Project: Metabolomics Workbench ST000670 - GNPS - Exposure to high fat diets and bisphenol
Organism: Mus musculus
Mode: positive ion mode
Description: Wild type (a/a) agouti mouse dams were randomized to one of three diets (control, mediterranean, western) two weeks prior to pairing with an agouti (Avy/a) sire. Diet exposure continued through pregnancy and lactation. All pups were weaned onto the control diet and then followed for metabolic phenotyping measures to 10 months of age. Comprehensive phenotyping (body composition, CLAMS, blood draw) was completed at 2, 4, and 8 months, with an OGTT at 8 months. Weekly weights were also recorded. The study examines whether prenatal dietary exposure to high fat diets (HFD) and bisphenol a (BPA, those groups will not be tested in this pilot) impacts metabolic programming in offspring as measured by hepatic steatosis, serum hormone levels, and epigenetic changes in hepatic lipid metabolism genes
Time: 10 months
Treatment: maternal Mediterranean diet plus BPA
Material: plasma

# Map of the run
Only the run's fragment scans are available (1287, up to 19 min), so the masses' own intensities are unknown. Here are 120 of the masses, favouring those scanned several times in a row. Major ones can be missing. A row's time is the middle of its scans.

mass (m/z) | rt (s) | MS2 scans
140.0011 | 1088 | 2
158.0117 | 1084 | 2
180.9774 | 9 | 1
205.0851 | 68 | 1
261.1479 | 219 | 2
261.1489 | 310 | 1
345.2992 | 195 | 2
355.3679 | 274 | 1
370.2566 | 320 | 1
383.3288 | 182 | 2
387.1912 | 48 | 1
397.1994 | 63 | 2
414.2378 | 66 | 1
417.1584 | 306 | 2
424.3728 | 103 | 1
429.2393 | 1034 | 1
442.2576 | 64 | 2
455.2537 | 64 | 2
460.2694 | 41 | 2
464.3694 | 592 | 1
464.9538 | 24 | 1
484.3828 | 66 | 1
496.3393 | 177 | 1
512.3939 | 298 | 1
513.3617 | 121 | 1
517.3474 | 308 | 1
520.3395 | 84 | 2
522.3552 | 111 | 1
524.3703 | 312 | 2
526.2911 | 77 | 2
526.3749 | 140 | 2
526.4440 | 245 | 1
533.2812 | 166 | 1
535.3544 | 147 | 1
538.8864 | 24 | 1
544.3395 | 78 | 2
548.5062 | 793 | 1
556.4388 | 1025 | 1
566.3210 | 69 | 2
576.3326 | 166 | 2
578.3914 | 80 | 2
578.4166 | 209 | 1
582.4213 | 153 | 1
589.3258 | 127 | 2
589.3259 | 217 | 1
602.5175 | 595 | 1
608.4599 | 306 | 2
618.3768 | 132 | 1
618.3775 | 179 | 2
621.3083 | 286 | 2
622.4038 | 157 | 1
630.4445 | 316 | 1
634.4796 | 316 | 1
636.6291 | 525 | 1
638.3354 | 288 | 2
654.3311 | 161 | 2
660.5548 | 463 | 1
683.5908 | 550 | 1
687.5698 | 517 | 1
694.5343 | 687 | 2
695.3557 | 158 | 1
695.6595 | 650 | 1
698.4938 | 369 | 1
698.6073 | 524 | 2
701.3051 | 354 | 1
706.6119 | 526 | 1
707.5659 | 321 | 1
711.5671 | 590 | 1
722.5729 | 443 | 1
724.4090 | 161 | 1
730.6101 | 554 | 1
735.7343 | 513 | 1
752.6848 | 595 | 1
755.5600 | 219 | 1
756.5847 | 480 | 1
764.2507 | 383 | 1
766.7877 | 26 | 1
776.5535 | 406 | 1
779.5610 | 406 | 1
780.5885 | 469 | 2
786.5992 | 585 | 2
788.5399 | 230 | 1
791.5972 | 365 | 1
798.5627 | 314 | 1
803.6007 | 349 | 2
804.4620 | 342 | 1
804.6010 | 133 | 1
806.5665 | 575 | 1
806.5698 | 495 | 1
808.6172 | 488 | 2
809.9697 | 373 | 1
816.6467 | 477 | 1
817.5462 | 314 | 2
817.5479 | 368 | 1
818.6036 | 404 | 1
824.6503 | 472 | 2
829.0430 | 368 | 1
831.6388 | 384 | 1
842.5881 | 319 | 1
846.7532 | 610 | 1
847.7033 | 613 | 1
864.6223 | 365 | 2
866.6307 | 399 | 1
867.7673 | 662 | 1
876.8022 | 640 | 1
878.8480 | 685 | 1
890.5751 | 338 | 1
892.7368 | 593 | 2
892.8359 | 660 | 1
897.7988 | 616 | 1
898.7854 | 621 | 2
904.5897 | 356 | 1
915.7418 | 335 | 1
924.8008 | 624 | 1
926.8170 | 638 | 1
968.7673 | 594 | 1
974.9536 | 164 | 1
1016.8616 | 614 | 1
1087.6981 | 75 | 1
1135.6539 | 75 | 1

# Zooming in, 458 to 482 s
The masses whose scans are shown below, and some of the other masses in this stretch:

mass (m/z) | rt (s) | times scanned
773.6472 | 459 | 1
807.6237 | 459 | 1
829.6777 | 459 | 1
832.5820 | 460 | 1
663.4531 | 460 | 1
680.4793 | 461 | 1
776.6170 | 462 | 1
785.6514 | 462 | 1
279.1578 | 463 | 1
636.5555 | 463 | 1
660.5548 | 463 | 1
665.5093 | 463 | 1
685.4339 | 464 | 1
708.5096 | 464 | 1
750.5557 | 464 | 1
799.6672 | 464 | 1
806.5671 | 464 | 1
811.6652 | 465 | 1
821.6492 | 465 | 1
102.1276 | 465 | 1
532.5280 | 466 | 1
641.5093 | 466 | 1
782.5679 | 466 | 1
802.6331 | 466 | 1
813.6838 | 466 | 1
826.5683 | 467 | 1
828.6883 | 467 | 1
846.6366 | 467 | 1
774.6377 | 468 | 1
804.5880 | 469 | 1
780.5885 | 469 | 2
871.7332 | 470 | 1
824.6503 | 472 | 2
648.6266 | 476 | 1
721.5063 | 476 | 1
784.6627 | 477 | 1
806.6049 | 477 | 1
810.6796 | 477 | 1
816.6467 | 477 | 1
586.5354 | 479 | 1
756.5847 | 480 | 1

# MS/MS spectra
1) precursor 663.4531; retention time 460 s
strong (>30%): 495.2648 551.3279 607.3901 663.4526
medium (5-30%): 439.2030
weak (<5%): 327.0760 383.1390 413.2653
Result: Neutral formula C42H63O4P ([M+H]+); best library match Tris(2,4-di-tert-butylphenyl)phosphate, SMILES CC(C)(C)c1ccc(OP(=O)(Oc2ccc(C(C)(C)C)cc2C(C)(C)C)Oc2ccc(C(C)(C)C)cc2C(C)(C)C)c(C(C)(C)C)c1.
Assigned peaks:
663.4526 C42H64O4P+ (precursor)
607.3901 C38H56O4P+ (loss of C4H8)
551.3279 C34H48O4P+
495.2648 C30H40O4P+
439.2030 C26H32O4P+
383.1390 C22H24O4P+

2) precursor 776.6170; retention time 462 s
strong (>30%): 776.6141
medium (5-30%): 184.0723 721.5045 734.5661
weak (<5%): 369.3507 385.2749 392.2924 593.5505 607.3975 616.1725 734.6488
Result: Lipid: PC 35:0 (C43H86NO8P, [M+H]+).
Assigned peaks:
776.6141 C43H87NO8P+ (precursor)
734.5661 C40H81NO8P+ (loss of C3H6)
593.5505 C38H73O4+
385.2749 C25H37O3+
184.0723 C5H15NO4P+

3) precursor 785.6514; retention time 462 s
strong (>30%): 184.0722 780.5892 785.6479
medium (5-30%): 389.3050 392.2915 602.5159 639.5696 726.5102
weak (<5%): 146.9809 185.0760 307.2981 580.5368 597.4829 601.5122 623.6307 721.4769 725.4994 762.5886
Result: The ion is C45H90N2O6P+. Confidence 0.92.
Assigned peaks:
785.6479 C45H90N2O6P+ (precursor)
184.0722 C5H15NO4P+

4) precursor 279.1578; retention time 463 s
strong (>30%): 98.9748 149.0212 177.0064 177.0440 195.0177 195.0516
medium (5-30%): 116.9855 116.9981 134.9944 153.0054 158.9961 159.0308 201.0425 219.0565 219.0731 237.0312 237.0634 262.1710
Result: The ion is C16H23O4+. Much of the strong signal is not assigned to this ion.

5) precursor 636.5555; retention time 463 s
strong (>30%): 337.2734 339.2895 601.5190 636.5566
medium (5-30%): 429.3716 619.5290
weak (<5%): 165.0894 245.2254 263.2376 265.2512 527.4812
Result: The fragments point to diacylglycerol: DG 18:1_18:2, C39H70O5, [M+NH4]+.
Assigned peaks:
636.5566 C39H74NO5+ (precursor)
619.5290 C39H71O5+ (loss of NH3)
601.5190 C39H69O4+ (loss of H2O + NH3)
339.2895 C21H39O3+
337.2734 C21H37O3+

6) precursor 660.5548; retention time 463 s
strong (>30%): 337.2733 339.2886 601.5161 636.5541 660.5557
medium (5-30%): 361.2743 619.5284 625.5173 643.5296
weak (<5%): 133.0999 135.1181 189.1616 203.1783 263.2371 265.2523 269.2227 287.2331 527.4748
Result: The ion is C41H74NO5+. Confidence 1.00.
Assigned peaks:
660.5557 C41H74NO5+ (precursor)
643.5296 C41H71O5+ (loss of NH3)
625.5173 C41H69O4+ (loss of H2O + NH3)
619.5284 C39H71O5+ (loss of C2H3N)
601.5161 C39H69O4+ (loss of C2H5NO)
361.2743 C23H37O3+
339.2886 C21H39O3+
337.2733 C21H37O3+

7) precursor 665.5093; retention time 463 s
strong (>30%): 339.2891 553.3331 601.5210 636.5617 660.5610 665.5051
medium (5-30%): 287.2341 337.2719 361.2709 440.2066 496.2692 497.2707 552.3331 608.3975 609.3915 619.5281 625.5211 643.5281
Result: Ion formula probably C41H70NaO5+. Confidence 0.59.
Assigned peaks:
665.5051 C41H70NaO5+ (precursor)
625.5211 C41H69O4+ (loss of HNaO)
601.5210 C39H69O4+ (loss of C2HNaO)
287.2341 C18H32NaO+

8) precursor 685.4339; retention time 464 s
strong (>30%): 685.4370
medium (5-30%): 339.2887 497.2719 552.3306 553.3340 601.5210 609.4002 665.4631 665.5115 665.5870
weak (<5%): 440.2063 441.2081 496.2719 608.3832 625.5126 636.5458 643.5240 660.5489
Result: Comes out with scan 1, and the two masses fit one molecule, C42H63O4P, as [M+H]+ there and [M+Na]+ here. The ion is then C42H63NaO4P+.

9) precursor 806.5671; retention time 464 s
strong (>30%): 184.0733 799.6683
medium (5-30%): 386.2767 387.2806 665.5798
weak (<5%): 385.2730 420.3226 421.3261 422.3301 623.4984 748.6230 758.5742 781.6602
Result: PC 38:6, C46H80NO8P, [M+H]+; phosphatidylcholine by its class-specific fragments.
Assigned peaks:
184.0733 C5H15NO4P+

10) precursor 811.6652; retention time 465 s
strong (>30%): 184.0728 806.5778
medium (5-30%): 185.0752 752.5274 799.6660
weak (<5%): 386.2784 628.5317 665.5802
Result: SM 42:3;O2, C47H91N2O6P, [M+H]+; sphingomyelin by its class-specific fragments.
Assigned peaks:
184.0728 C5H15NO4P+

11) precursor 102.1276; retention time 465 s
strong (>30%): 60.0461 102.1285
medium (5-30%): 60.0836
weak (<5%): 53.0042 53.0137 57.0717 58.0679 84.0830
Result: Ion formula probably C6H16N+.

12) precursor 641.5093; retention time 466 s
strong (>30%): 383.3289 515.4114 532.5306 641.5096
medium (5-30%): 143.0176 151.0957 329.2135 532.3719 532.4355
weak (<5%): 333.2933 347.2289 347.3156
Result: Comes out with scan 5, and the two masses fit one molecule, C39H70O5, as [M+NH4]+ there and [M+Na]+ here. So this ion is probably C39H70NaO5+.
Assigned peaks:
641.5096 C39H70NaO5+ (precursor)
515.4114 C33H55O4+
347.3156 C20H43O4+
151.0957 C6H15O4+

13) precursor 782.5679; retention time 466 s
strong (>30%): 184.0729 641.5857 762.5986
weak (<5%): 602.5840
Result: Likely the lipid PC 36:4 (C44H80NO8P, [M+H]+). This scan alone may not settle the call. Confidence 0.84.
Assigned peaks:
641.5857 C43H77O3+
184.0729 C5H15NO4P+

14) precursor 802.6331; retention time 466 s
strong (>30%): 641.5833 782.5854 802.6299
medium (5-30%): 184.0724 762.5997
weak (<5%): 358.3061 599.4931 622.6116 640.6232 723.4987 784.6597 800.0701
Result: The ion is C45H89NO8P+. Confidence 0.92. Class: Glycerophospholipids.
Assigned peaks:
802.6299 C45H89NO8P+ (precursor)
762.5997 C42H85NO8P+ (loss of C3H4)
641.5833 C43H77O3+
640.6232 C40H82NO4+
184.0724 C5H15NO4P+

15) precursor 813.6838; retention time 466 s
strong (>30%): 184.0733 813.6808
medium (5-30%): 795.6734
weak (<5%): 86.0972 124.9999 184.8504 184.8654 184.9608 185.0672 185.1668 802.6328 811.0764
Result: Level 3: SM 42:2;O2 | C47H93N2O6P | [M+H]+. Only the total of carbons and double bonds is known.
Assigned peaks:
813.6808 C47H94N2O6P+ (precursor)
795.6734 C47H92N2O5P+ (loss of H2O)
184.0733 C5H15NO4P+
124.9999 C2H6O4P+

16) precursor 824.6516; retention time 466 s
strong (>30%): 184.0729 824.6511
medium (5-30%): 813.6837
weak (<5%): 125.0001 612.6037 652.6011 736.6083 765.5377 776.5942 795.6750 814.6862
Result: ether phosphatidylcholine; PC O-40:4; C48H90NO7P; [M+H]+. Sum composition; the individual chains are not resolved.
Assigned peaks:
824.6511 C48H91NO7P+ (precursor)
184.0729 C5H15NO4P+

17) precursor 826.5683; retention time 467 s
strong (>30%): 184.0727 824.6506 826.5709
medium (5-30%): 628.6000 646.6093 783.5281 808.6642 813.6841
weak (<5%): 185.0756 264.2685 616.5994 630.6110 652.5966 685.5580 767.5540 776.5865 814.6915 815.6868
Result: Ion formula probably C47H82NNaO7P+. Another ion of the same compound would help confirm this.

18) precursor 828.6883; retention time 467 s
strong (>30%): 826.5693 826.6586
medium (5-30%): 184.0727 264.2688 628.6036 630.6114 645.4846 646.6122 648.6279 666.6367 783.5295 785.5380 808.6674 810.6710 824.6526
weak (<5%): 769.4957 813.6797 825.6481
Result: Ion formula probably C48H94NO9+.

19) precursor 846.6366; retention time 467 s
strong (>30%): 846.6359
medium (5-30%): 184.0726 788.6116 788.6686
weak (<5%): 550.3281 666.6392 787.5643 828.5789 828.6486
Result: Comes out with scan 16, and the two masses fit one molecule, C48H90NO7P, as [M+H]+ there and [M+Na]+ here. That would make the ion C48H90NNaO7P+.
Assigned peaks:
846.6359 C48H90NNaO7P+ (precursor)
788.6116 C48H85O6P+•
787.5643 C45H81NaO7P+ (loss of C3H9N)
550.3281 C28H50NNaO6P+

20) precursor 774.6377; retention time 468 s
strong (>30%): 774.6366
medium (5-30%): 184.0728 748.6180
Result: Likely the lipid PC O-36:1 (C44H88NO7P, [M+H]+). This scan alone may not settle the call. Confidence 0.77.
Assigned peaks:
774.6366 C44H89NO7P+ (precursor)
748.6180 C42H87NO7P+ (loss of C2H2)
184.0728 C5H15NO4P+

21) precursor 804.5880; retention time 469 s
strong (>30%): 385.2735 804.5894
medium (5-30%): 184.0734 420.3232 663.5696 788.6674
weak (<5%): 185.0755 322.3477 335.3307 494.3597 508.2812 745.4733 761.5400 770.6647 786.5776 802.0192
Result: The ion is C47H83NO7P+. Confidence 0.95. Class: Glycerophospholipids.
Assigned peaks:
804.5894 C47H83NO7P+ (precursor)
663.5696 C45H75O3+
508.2812 C27H43NO6P+
184.0734 C5H15NO4P+

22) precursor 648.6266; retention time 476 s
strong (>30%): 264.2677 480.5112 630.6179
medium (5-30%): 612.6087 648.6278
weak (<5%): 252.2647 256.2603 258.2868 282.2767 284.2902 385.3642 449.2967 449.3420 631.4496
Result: Cer 18:1;O2/24:1, C42H81NO3, [M+H]+; ceramide by its class-specific fragments.
Assigned peaks:
648.6278 C42H82NO3+ (precursor)
630.6179 C42H80NO2+ (loss of H2O)
612.6087 C42H78NO+ (loss of 2 H2O)
480.5112 C32H66NO+
282.2767 C18H36NO+
264.2677 C18H34N+

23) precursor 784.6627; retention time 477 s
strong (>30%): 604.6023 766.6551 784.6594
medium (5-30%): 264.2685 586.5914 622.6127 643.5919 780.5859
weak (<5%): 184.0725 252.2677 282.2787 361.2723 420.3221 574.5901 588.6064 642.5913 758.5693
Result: Ion C46H90NO8+, likely [M+H]+ of C46H89NO8; structure open. Confidence 1.00. Class: Sphingolipids.
Assigned peaks:
784.6594 C46H90NO8+ (precursor)
766.6551 C46H88NO7+ (loss of H2O)
622.6127 C40H80NO3+
604.6023 C40H78NO2+
586.5914 C40H76NO+
264.2685 C18H34N+

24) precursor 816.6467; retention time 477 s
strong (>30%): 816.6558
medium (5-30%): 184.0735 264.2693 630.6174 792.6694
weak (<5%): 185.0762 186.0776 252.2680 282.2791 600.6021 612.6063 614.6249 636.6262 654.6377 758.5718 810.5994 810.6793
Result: Lipid: PC 38:1 (C46H90NO8P, [M+H]+).
Assigned peaks:
816.6558 C46H91NO8P+ (precursor)
758.5718 C42H81NO8P+ (loss of C4H10)
654.6377 C41H84NO4+
636.6262 C41H82NO3+
630.6174 C42H80NO2+
614.6249 C42H80NO+
612.6063 C42H78NO+
264.2693 C18H34N+
184.0735 C5H15NO4P+

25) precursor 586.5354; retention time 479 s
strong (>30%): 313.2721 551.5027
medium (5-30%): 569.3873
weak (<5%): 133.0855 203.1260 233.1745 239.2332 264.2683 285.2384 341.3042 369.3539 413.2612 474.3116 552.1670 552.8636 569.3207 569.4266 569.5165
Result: Ion C35H72NO5+, likely [M+NH4]+ of C35H68O5; structure open. Confidence 0.98.
Assigned peaks:
569.5165 C35H69O5+ (loss of NH3)
551.5027 C35H67O4+ (loss of H2O + NH3)
313.2721 C19H37O3+

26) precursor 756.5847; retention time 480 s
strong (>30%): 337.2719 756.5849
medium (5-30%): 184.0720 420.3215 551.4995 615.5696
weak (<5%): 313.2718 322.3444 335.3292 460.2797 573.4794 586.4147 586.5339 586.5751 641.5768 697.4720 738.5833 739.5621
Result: The ion is C43H83NO7P+. Confidence 1.00. Class: Glycerophospholipids.
Assigned peaks:
756.5849 C43H83NO7P+ (precursor)
615.5696 C41H75O3+
551.4995 C35H67O4+
460.2797 C23H43NO6P+
420.3215 C22H47NO4P+
337.2719 C21H37O3+
335.3292 C23H43O+
313.2718 C19H37O3+
184.0720 C5H15NO4P+

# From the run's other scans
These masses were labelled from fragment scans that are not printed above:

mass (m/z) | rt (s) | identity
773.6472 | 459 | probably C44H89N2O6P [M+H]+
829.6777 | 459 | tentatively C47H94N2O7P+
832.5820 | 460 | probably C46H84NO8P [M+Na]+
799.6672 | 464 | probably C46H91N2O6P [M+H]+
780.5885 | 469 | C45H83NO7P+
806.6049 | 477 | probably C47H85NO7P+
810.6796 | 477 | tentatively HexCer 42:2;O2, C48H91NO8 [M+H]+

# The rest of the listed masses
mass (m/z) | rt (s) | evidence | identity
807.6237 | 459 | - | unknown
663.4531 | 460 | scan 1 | putatively Tris(2,4-di-tert-butylphenyl)phosphate, C42H63O4P [M+H]+, usually a lab contaminant
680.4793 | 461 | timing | probably [M+NH4]+ of the molecule that gives 663.4531 (putatively Tris(2,4-di-tert-butylphenyl)phosphate), usually a lab contaminant
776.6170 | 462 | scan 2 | PC 35:0, C43H86NO8P [M+H]+
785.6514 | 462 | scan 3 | C45H90N2O6P+
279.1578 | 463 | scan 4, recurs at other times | probably C16H23O4+ (the spectrum may be mixed) (perhaps background, or a peak's tail)
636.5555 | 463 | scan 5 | DG 18:1_18:2, C39H70O5 [M+NH4]+
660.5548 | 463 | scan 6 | C41H74NO5+
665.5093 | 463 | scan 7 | tentatively C41H70NaO5+
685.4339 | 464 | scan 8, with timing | probably [M+Na]+ of the molecule that gives 663.4531 (putatively Tris(2,4-di-tert-butylphenyl)phosphate), usually a lab contaminant
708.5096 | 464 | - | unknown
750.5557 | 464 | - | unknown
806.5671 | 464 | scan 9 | PC 38:6, C46H80NO8P [M+H]+
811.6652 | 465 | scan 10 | SM 42:3;O2, C47H91N2O6P [M+H]+
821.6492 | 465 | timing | probably [M+Na]+ of the molecule that gives 799.6672 (C46H91N2O6P)
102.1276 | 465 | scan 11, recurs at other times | tentatively C6H16N+ (perhaps background, or a peak's tail)
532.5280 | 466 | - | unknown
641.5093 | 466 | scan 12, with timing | probably [M+Na]+ of the molecule that gives 636.5555 (DG 18:1_18:2)
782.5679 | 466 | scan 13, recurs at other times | likely PC 36:4, C44H80NO8P [M+H]+ (perhaps background, or a peak's tail)
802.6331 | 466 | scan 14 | C45H89NO8P+
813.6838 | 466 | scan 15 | SM 42:2;O2, C47H93N2O6P [M+H]+
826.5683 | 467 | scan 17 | tentatively C47H82NNaO7P+
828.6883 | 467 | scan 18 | tentatively C48H94NO9+
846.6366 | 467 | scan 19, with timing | probably [M+Na]+ of the molecule that gives 824.6503 (PC O-40:4)
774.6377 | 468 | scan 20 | likely PC O-36:1, C44H88NO7P [M+H]+
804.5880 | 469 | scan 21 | C47H83NO7P+
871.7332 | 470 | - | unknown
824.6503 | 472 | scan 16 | PC O-40:4, C48H90NO7P [M+H]+
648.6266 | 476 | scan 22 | Cer 18:1;O2/24:1, C42H81NO3 [M+H]+
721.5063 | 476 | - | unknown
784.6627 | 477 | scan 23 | probably C46H89NO8 [M+H]+
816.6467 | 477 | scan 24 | PC 38:1, C46H90NO8P [M+H]+
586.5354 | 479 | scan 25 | probably C35H68O5 [M+NH4]+
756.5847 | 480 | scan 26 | C43H83NO7P+

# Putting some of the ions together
- At 460 s, 3 masses probably come from one molecule, putatively Tris(2,4-di-tert-butylphenyl)phosphate (C42H63O4P), usually a lab contaminant: 663.4531 [M+H]+, 685.4339 [M+Na]+ and 680.4793 [M+NH4]+.
- At 463 s, 2 masses probably come from one molecule, DG 18:1_18:2 (C39H70O5): 636.5555 [M+NH4]+ and 641.5093 [M+Na]+.
- At 464 s, 2 masses probably come from one molecule, C46H91N2O6P: 799.6672 [M+H]+ and 821.6492 [M+Na]+.
- At 472 s, 2 masses probably come from one molecule, PC O-40:4 (C48H90NO7P): 824.6503 [M+H]+ and 846.6366 [M+Na]+.